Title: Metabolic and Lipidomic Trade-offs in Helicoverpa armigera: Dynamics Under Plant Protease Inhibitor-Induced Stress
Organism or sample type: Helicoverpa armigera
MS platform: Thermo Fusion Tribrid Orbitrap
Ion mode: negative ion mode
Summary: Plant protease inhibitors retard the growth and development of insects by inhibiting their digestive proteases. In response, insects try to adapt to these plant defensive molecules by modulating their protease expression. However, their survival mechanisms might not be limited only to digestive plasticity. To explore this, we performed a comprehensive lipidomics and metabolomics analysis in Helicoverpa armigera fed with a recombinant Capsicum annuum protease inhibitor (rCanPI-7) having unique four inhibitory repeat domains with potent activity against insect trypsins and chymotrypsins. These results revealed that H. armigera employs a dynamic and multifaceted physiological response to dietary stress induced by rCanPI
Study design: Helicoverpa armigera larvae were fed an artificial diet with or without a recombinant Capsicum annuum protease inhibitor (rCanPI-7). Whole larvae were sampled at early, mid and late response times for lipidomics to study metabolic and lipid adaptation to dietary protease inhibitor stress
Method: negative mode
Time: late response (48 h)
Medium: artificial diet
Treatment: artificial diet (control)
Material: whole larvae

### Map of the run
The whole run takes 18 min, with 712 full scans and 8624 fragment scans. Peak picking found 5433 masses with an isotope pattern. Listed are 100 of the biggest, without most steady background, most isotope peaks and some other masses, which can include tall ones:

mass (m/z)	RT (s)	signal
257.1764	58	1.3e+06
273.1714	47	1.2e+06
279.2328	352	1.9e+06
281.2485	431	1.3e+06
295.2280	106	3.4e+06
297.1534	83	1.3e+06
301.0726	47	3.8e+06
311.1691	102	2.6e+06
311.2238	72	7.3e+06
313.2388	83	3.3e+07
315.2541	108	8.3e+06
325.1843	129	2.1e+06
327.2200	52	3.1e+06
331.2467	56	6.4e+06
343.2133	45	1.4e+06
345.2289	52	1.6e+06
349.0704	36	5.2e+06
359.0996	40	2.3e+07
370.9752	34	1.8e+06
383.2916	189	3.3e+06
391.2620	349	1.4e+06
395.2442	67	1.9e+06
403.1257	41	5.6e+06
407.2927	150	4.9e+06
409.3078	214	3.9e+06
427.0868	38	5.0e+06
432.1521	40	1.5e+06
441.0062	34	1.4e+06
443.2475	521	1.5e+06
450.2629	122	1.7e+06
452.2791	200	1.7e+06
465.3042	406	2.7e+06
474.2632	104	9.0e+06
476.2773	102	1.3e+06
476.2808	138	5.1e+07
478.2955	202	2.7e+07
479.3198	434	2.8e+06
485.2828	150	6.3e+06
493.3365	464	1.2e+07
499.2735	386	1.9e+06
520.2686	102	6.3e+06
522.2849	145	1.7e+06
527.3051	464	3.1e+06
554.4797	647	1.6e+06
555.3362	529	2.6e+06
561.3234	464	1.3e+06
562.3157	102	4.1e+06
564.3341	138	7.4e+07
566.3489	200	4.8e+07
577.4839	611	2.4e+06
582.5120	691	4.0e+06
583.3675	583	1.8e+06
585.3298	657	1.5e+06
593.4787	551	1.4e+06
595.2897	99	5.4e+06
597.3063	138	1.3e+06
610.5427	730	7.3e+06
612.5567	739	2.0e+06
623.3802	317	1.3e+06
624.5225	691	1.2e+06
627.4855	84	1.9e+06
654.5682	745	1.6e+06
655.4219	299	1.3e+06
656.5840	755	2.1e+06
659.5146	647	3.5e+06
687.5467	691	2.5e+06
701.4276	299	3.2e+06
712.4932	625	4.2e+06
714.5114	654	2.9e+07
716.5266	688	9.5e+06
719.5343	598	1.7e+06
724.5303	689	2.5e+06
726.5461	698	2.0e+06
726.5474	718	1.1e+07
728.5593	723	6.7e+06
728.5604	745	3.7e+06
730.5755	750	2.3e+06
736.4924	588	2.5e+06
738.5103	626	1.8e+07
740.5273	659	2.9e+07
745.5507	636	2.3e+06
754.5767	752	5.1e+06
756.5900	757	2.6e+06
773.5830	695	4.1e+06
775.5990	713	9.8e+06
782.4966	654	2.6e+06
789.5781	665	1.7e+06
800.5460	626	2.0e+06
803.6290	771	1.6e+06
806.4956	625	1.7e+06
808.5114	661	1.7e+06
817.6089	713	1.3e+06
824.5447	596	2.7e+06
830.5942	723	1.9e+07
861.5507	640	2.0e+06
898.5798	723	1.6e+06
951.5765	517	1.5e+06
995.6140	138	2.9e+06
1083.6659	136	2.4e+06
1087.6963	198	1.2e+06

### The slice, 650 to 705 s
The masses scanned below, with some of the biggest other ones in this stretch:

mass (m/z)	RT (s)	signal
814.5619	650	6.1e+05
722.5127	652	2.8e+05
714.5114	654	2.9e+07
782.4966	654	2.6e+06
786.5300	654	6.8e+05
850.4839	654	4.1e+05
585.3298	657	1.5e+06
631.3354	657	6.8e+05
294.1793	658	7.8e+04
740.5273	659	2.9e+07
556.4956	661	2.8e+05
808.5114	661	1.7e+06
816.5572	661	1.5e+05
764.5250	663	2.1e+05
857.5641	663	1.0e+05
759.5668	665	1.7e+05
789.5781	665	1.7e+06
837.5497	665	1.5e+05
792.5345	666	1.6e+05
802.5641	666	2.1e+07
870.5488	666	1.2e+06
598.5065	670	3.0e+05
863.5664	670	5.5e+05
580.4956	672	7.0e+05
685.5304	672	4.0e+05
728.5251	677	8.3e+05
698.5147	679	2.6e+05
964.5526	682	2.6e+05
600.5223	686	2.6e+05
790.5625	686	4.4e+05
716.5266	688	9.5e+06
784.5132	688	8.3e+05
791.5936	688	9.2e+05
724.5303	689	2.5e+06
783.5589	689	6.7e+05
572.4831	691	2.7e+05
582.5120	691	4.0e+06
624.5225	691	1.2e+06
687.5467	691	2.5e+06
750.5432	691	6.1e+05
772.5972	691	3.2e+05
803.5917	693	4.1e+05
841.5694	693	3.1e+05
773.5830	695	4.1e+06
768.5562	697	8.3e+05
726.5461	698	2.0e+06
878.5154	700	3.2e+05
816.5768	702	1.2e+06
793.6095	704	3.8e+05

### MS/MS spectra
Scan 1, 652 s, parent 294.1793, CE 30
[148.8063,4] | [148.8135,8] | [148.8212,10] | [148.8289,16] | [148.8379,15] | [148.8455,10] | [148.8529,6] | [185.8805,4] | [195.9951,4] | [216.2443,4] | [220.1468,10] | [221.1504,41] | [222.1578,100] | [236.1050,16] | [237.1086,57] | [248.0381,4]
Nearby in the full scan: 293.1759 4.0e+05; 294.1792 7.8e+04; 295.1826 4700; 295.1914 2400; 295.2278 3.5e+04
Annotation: Ion formula C17H25O4-; adduct and structure open. The selected precursor is its M+1 isotope peak.

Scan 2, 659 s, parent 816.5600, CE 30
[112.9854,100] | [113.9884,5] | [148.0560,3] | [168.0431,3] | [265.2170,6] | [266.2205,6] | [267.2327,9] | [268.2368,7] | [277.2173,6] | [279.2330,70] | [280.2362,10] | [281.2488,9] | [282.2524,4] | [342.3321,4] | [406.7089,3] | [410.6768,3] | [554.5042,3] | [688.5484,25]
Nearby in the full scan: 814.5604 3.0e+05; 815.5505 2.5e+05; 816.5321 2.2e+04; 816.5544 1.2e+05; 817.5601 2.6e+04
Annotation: Best ion formula, uncertain: C44H81NO10P-. The selected precursor is its M+2 isotope peak.

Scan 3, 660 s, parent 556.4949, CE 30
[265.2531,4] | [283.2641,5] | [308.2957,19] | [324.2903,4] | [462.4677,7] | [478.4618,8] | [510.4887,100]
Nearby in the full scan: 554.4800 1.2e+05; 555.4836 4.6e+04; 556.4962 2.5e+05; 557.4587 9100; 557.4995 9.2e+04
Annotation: Ion formula C33H66NO5-; adduct and structure open. Likely class: Sphingolipids.
Peak formulas, by exact mass: 283.2641: C18H35O2- | 308.2957: C20H38NO- | 462.4677: C31H60NO- | 478.4618: C31H60NO2- | 510.4887: C32H64NO3-

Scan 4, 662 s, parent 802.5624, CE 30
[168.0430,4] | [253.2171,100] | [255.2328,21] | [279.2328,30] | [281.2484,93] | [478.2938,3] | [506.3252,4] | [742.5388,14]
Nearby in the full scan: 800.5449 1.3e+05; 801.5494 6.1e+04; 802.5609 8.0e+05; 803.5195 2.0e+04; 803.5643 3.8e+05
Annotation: The fragments point to phosphatidylcholine: PC 16:1_18:1, C42H80NO8P, [M+HCOO]-.
Peak formulas, by exact mass: 168.0430: C4H11NO4P- | 253.2171: C16H29O2- | 255.2328: C16H31O2- | 279.2328: C18H31O2- | 281.2484: C18H33O2- | 506.3252: C25H49NO7P- | 742.5388: C41H77NO8P-

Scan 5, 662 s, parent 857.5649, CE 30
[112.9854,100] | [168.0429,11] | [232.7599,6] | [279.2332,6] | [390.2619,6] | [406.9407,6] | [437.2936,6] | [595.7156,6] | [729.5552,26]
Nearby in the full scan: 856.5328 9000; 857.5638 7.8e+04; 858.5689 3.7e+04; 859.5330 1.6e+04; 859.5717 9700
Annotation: Best ion formula, uncertain: C43H83N2NaO11P-. Another ion of the same compound would help confirm this.
Peak formulas, by exact mass: 112.9854: C2H2NaO4- | 279.2332: C18H31O2- | 390.2619: C21H37NNaO4-

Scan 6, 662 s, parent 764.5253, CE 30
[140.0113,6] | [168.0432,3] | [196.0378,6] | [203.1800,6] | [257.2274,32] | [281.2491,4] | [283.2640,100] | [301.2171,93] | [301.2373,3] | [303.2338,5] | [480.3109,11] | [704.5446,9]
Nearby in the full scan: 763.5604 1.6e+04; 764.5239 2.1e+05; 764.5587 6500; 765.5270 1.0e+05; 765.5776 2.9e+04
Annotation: Level 3: PE 18:0_20:5 | C43H76NO8P | [M-H]-.
Peak formulas, by exact mass: 140.0113: C2H7NO4P- | 196.0378: C5H11NO5P- | 203.1800: C15H23- | 257.2274: C19H29- | 281.2491: C18H33O2- | 283.2640: C18H35O2- | 301.2171: C20H29O2- | 303.2338: C20H31O2- | 480.3109: C23H47NO7P-

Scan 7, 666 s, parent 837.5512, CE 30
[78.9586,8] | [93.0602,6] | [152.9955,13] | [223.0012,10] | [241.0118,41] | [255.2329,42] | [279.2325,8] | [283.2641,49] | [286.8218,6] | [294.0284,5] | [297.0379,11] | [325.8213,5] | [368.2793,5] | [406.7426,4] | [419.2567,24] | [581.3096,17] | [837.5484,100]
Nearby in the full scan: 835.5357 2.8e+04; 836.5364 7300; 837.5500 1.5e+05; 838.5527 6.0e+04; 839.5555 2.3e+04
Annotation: phosphatidylinositol; PI 16:0_18:0; C43H83O13P; [M-H]-.
Peak formulas, by exact mass: 78.9586: O3P- | 152.9955: C3H6O5P- | 223.0012: C6H8O7P- | 241.0118: C6H10O8P- | 255.2329: C16H31O2- | 279.2325: C18H31O2- | 283.2641: C18H35O2- | 297.0379: C9H14O9P- | 581.3096: C27H50O11P- | 837.5484: C43H82O13P- (precursor)

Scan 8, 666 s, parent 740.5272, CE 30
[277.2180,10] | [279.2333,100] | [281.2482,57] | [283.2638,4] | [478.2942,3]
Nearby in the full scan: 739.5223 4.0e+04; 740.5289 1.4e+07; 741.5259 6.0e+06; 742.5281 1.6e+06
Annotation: Lipid: PE 18:1_18:2 (C41H76NO8P, [M-H]-). Double-bond positions are not determined.
Peak formulas, by exact mass: 277.2180: C18H29O2- | 279.2333: C18H31O2- | 281.2482: C18H33O2-

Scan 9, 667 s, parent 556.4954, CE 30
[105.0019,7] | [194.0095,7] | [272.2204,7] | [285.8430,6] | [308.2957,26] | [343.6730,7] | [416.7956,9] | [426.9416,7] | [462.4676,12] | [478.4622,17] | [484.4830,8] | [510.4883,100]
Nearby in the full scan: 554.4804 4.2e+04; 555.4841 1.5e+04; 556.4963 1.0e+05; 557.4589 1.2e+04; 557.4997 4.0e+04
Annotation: Ion formula C33H66NO5-; adduct and structure open. Likely class: Sphingolipids.
Peak formulas, by exact mass: 308.2957: C20H38NO- | 462.4676: C31H60NO- | 478.4622: C31H60NO2- | 510.4883: C32H64NO3-

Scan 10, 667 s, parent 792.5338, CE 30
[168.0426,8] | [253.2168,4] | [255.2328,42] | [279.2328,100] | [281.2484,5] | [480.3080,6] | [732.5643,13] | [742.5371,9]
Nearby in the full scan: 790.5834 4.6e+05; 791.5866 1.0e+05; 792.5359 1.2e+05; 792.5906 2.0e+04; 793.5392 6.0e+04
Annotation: Comes out with scan 4, and together they fit one molecule, C42H80NO8P, as [M+HCOO]- there and [M+Cl]- here. A weak lead: PC 34:2, C42H80NO8P, [M+Cl]-.
Peak formulas, by exact mass: 255.2328: C16H31O2- | 279.2328: C18H31O2- | 281.2484: C18H33O2-

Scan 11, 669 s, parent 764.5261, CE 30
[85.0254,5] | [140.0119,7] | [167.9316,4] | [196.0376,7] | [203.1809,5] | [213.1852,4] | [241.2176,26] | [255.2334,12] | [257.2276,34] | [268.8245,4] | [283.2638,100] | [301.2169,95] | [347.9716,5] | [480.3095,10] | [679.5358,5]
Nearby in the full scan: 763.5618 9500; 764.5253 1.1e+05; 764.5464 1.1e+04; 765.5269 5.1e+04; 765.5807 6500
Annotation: Fragments are those of a phosphatidylethanolamine. Mass fits PE 18:0_20:5, C43H76NO8P, as [M-H]-.
Peak formulas, by exact mass: 140.0119: C2H7NO4P- | 196.0376: C5H11NO5P- | 203.1809: C15H23- | 213.1852: C13H25O2- | 241.2176: C15H29O2- | 255.2334: C16H31O2- | 257.2276: C19H29- | 283.2638: C18H35O2- | 301.2169: C20H29O2- | 480.3095: C23H47NO7P-

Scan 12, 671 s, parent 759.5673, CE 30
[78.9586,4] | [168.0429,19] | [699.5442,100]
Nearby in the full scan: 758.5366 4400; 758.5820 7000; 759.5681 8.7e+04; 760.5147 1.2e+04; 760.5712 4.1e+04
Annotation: Fragments are those of a sphingomyelin. Mass fits SM 35:2;O2, C40H79N2O6P, as [M+HCOO]-.
Peak formulas, by exact mass: 78.9586: O3P- | 168.0429: C4H11NO4P- | 699.5442: C39H76N2O6P-

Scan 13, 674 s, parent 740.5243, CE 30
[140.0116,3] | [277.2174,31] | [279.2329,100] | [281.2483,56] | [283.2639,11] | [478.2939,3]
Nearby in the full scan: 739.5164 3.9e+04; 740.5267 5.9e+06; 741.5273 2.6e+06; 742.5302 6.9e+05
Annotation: PE 18:1_18:2, C41H76NO8P, [M-H]-; phosphatidylethanolamine by its class-specific fragments.
Peak formulas, by exact mass: 277.2174: C18H29O2- | 279.2329: C18H31O2- | 281.2483: C18H33O2- | 283.2639: C18H35O2-

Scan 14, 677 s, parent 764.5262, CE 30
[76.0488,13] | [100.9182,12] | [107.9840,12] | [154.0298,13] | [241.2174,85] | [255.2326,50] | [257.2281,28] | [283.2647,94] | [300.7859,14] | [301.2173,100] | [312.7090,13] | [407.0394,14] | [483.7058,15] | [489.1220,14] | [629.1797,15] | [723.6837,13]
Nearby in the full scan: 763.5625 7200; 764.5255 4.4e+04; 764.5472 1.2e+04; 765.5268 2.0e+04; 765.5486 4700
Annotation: Lipid PE 38:5 (C43H76NO8P, [M-H]-); chains and positions are not fixed.
Peak formulas, by exact mass: 241.2174: C15H29O2- | 255.2326: C16H31O2- | 257.2281: C19H29- | 283.2647: C18H35O2- | 301.2173: C20H29O2-

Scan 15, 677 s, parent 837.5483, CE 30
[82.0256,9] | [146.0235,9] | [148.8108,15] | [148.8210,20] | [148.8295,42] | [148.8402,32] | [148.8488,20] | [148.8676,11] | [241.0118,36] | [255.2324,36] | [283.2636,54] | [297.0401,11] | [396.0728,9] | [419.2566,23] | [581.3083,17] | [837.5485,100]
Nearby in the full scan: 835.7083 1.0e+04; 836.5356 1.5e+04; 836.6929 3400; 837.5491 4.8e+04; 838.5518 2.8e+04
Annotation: PI 16:0_18:0, C43H83O13P, [M-H]-; phosphatidylinositol by its class-specific fragments.
Peak formulas, by exact mass: 241.0118: C6H10O8P- | 255.2324: C16H31O2- | 283.2636: C18H35O2- | 297.0401: C16H9O6- | 581.3083: C27H50O11P- | 837.5485: C43H82O13P- (precursor)

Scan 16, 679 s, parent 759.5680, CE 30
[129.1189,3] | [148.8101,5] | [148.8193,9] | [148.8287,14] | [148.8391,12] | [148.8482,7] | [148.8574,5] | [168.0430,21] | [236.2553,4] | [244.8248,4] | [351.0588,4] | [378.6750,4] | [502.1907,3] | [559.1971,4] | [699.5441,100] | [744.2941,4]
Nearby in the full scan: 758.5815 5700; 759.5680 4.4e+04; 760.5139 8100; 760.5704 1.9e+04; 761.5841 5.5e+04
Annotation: Lipid: SM 35:2;O2 (C40H79N2O6P, [M+HCOO]-).
Peak formulas, by exact mass: 168.0430: C4H11NO4P- | 699.5441: C39H76N2O6P-

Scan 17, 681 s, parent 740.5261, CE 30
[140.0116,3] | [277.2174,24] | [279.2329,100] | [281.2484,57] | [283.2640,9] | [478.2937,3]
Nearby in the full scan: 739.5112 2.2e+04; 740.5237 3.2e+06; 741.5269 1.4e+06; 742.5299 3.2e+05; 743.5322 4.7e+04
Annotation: The fragments point to phosphatidylethanolamine: PE 18:1_18:2, C41H76NO8P, [M-H]-.
Peak formulas, by exact mass: 277.2174: C18H29O2- | 279.2329: C18H31O2- | 281.2484: C18H33O2- | 283.2640: C18H35O2-

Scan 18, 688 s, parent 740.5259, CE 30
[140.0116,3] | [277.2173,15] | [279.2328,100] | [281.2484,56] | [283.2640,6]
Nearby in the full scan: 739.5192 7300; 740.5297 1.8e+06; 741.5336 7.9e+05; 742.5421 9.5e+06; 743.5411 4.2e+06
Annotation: PE 18:1_18:2, C41H76NO8P, [M-H]-; phosphatidylethanolamine by its class-specific fragments.
Peak formulas, by exact mass: 277.2173: C18H29O2- | 279.2328: C18H31O2- | 281.2484: C18H33O2- | 283.2640: C18H35O2-

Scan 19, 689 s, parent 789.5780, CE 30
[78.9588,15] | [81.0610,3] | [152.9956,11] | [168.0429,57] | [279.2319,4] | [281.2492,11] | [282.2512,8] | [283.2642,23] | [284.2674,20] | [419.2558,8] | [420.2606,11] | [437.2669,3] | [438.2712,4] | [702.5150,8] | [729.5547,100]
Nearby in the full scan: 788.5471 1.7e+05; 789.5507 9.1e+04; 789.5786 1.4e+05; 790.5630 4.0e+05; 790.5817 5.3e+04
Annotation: Best ion formula, uncertain: C42H82N2O9P-.
Peak formulas, by exact mass: 78.9588: O3P- | 152.9956: C3H6O5P- | 168.0429: C4H11NO4P- | 281.2492: C18H33O2- | 283.2642: C18H35O2- | 729.5547: C40H78N2O7P-

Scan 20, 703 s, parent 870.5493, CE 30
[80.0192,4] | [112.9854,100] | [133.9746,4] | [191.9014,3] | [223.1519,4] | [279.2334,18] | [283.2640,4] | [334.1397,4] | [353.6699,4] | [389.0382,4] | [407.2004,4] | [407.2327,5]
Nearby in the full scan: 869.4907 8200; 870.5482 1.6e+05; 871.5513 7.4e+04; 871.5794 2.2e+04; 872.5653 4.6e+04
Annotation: This mass peaks at the same time as that of scan 4, and together they fit one molecule, C42H80NO8P, as [M+HCOO]- there and [M+HCOO+HCOONa]- here. Going by this scan only: Best ion formula, uncertain: C46H81NO12P-. A better scan would help confirm this. Much of the strong signal is not assigned to this ion.

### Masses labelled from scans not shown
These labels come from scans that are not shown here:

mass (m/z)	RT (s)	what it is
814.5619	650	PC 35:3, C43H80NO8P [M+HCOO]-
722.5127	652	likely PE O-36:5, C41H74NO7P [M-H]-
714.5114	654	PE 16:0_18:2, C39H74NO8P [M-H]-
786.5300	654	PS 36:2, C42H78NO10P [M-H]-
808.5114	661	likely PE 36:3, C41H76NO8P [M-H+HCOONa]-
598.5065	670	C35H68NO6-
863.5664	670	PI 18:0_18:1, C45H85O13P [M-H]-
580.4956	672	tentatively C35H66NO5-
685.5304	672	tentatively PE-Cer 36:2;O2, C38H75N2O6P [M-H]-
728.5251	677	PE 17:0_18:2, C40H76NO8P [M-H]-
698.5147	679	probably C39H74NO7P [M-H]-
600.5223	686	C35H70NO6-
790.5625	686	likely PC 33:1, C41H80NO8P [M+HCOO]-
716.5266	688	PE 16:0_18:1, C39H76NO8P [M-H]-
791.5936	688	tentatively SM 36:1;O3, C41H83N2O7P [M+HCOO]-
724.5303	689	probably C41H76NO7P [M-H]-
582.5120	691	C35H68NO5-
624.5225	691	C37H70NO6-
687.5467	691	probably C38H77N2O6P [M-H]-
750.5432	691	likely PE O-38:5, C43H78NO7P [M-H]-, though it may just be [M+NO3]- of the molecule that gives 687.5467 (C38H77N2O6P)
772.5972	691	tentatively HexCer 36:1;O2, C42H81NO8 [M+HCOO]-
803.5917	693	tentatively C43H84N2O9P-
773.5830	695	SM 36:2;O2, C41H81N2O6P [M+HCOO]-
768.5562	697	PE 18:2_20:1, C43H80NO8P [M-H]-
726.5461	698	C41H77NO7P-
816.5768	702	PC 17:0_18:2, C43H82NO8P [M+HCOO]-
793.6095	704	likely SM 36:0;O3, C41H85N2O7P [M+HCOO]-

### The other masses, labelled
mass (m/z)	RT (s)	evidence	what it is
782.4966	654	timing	probably [M-H+HCOONa]- of the molecule that gives 714.5114 (PE 16:0_18:2)
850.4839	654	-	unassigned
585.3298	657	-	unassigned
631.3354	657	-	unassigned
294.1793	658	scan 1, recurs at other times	perhaps an isotope peak of C17H25O4- (perhaps background, or a peak's tail)
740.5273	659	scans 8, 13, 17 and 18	PE 18:1_18:2, C41H76NO8P [M-H]-
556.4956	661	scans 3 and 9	C33H66NO5-
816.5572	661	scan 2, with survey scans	probably an isotope peak of 815.5530
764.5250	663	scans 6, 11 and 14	PE 18:0_20:5, C43H76NO8P [M-H]-
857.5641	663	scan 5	tentatively C43H83N2NaO11P-
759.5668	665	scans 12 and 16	SM 35:2;O2, C40H79N2O6P [M+HCOO]-
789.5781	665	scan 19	tentatively C42H82N2O9P-
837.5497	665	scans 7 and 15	PI 16:0_18:0, C43H83O13P [M-H]-
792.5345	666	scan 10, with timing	probably [M+Cl]- of the molecule that gives 802.5641 (PC 16:1_18:1)
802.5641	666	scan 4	PC 16:1_18:1, C42H80NO8P [M+HCOO]-
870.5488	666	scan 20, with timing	tentatively C46H81NO12P- (the spectrum may be mixed), though it may just be [M+HCOO+HCOONa]- of the molecule that gives 802.5641 (PC 16:1_18:1)
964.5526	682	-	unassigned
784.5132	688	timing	probably [M-H+HCOONa]- of the molecule that gives 716.5266 (PE 16:0_18:1)
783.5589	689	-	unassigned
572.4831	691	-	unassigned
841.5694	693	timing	probably [M+HCOO+HCOONa]- of the molecule that gives 773.5830 (SM 36:2;O2)
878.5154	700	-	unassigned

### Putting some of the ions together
- At 654 s, 2 masses probably come from one molecule, PE 16:0_18:2 (C39H74NO8P): 714.5114 [M-H]- and 782.4966 [M-H+HCOONa]-.
- At 666 s, 2 masses probably come from one molecule, PC 16:1_18:1 (C42H80NO8P): 802.5641 [M+HCOO]- and 792.5345 [M+Cl]-.
- At 688 s, 2 masses probably come from one molecule, PE 16:0_18:1 (C39H76NO8P): 716.5266 [M-H]- and 784.5132 [M-H+HCOONa]-.
- At 695 s, 2 masses probably come from one molecule, SM 36:2;O2 (C41H81N2O6P): 773.5830 [M+HCOO]- and 841.5694 [M+HCOO+HCOONa]-.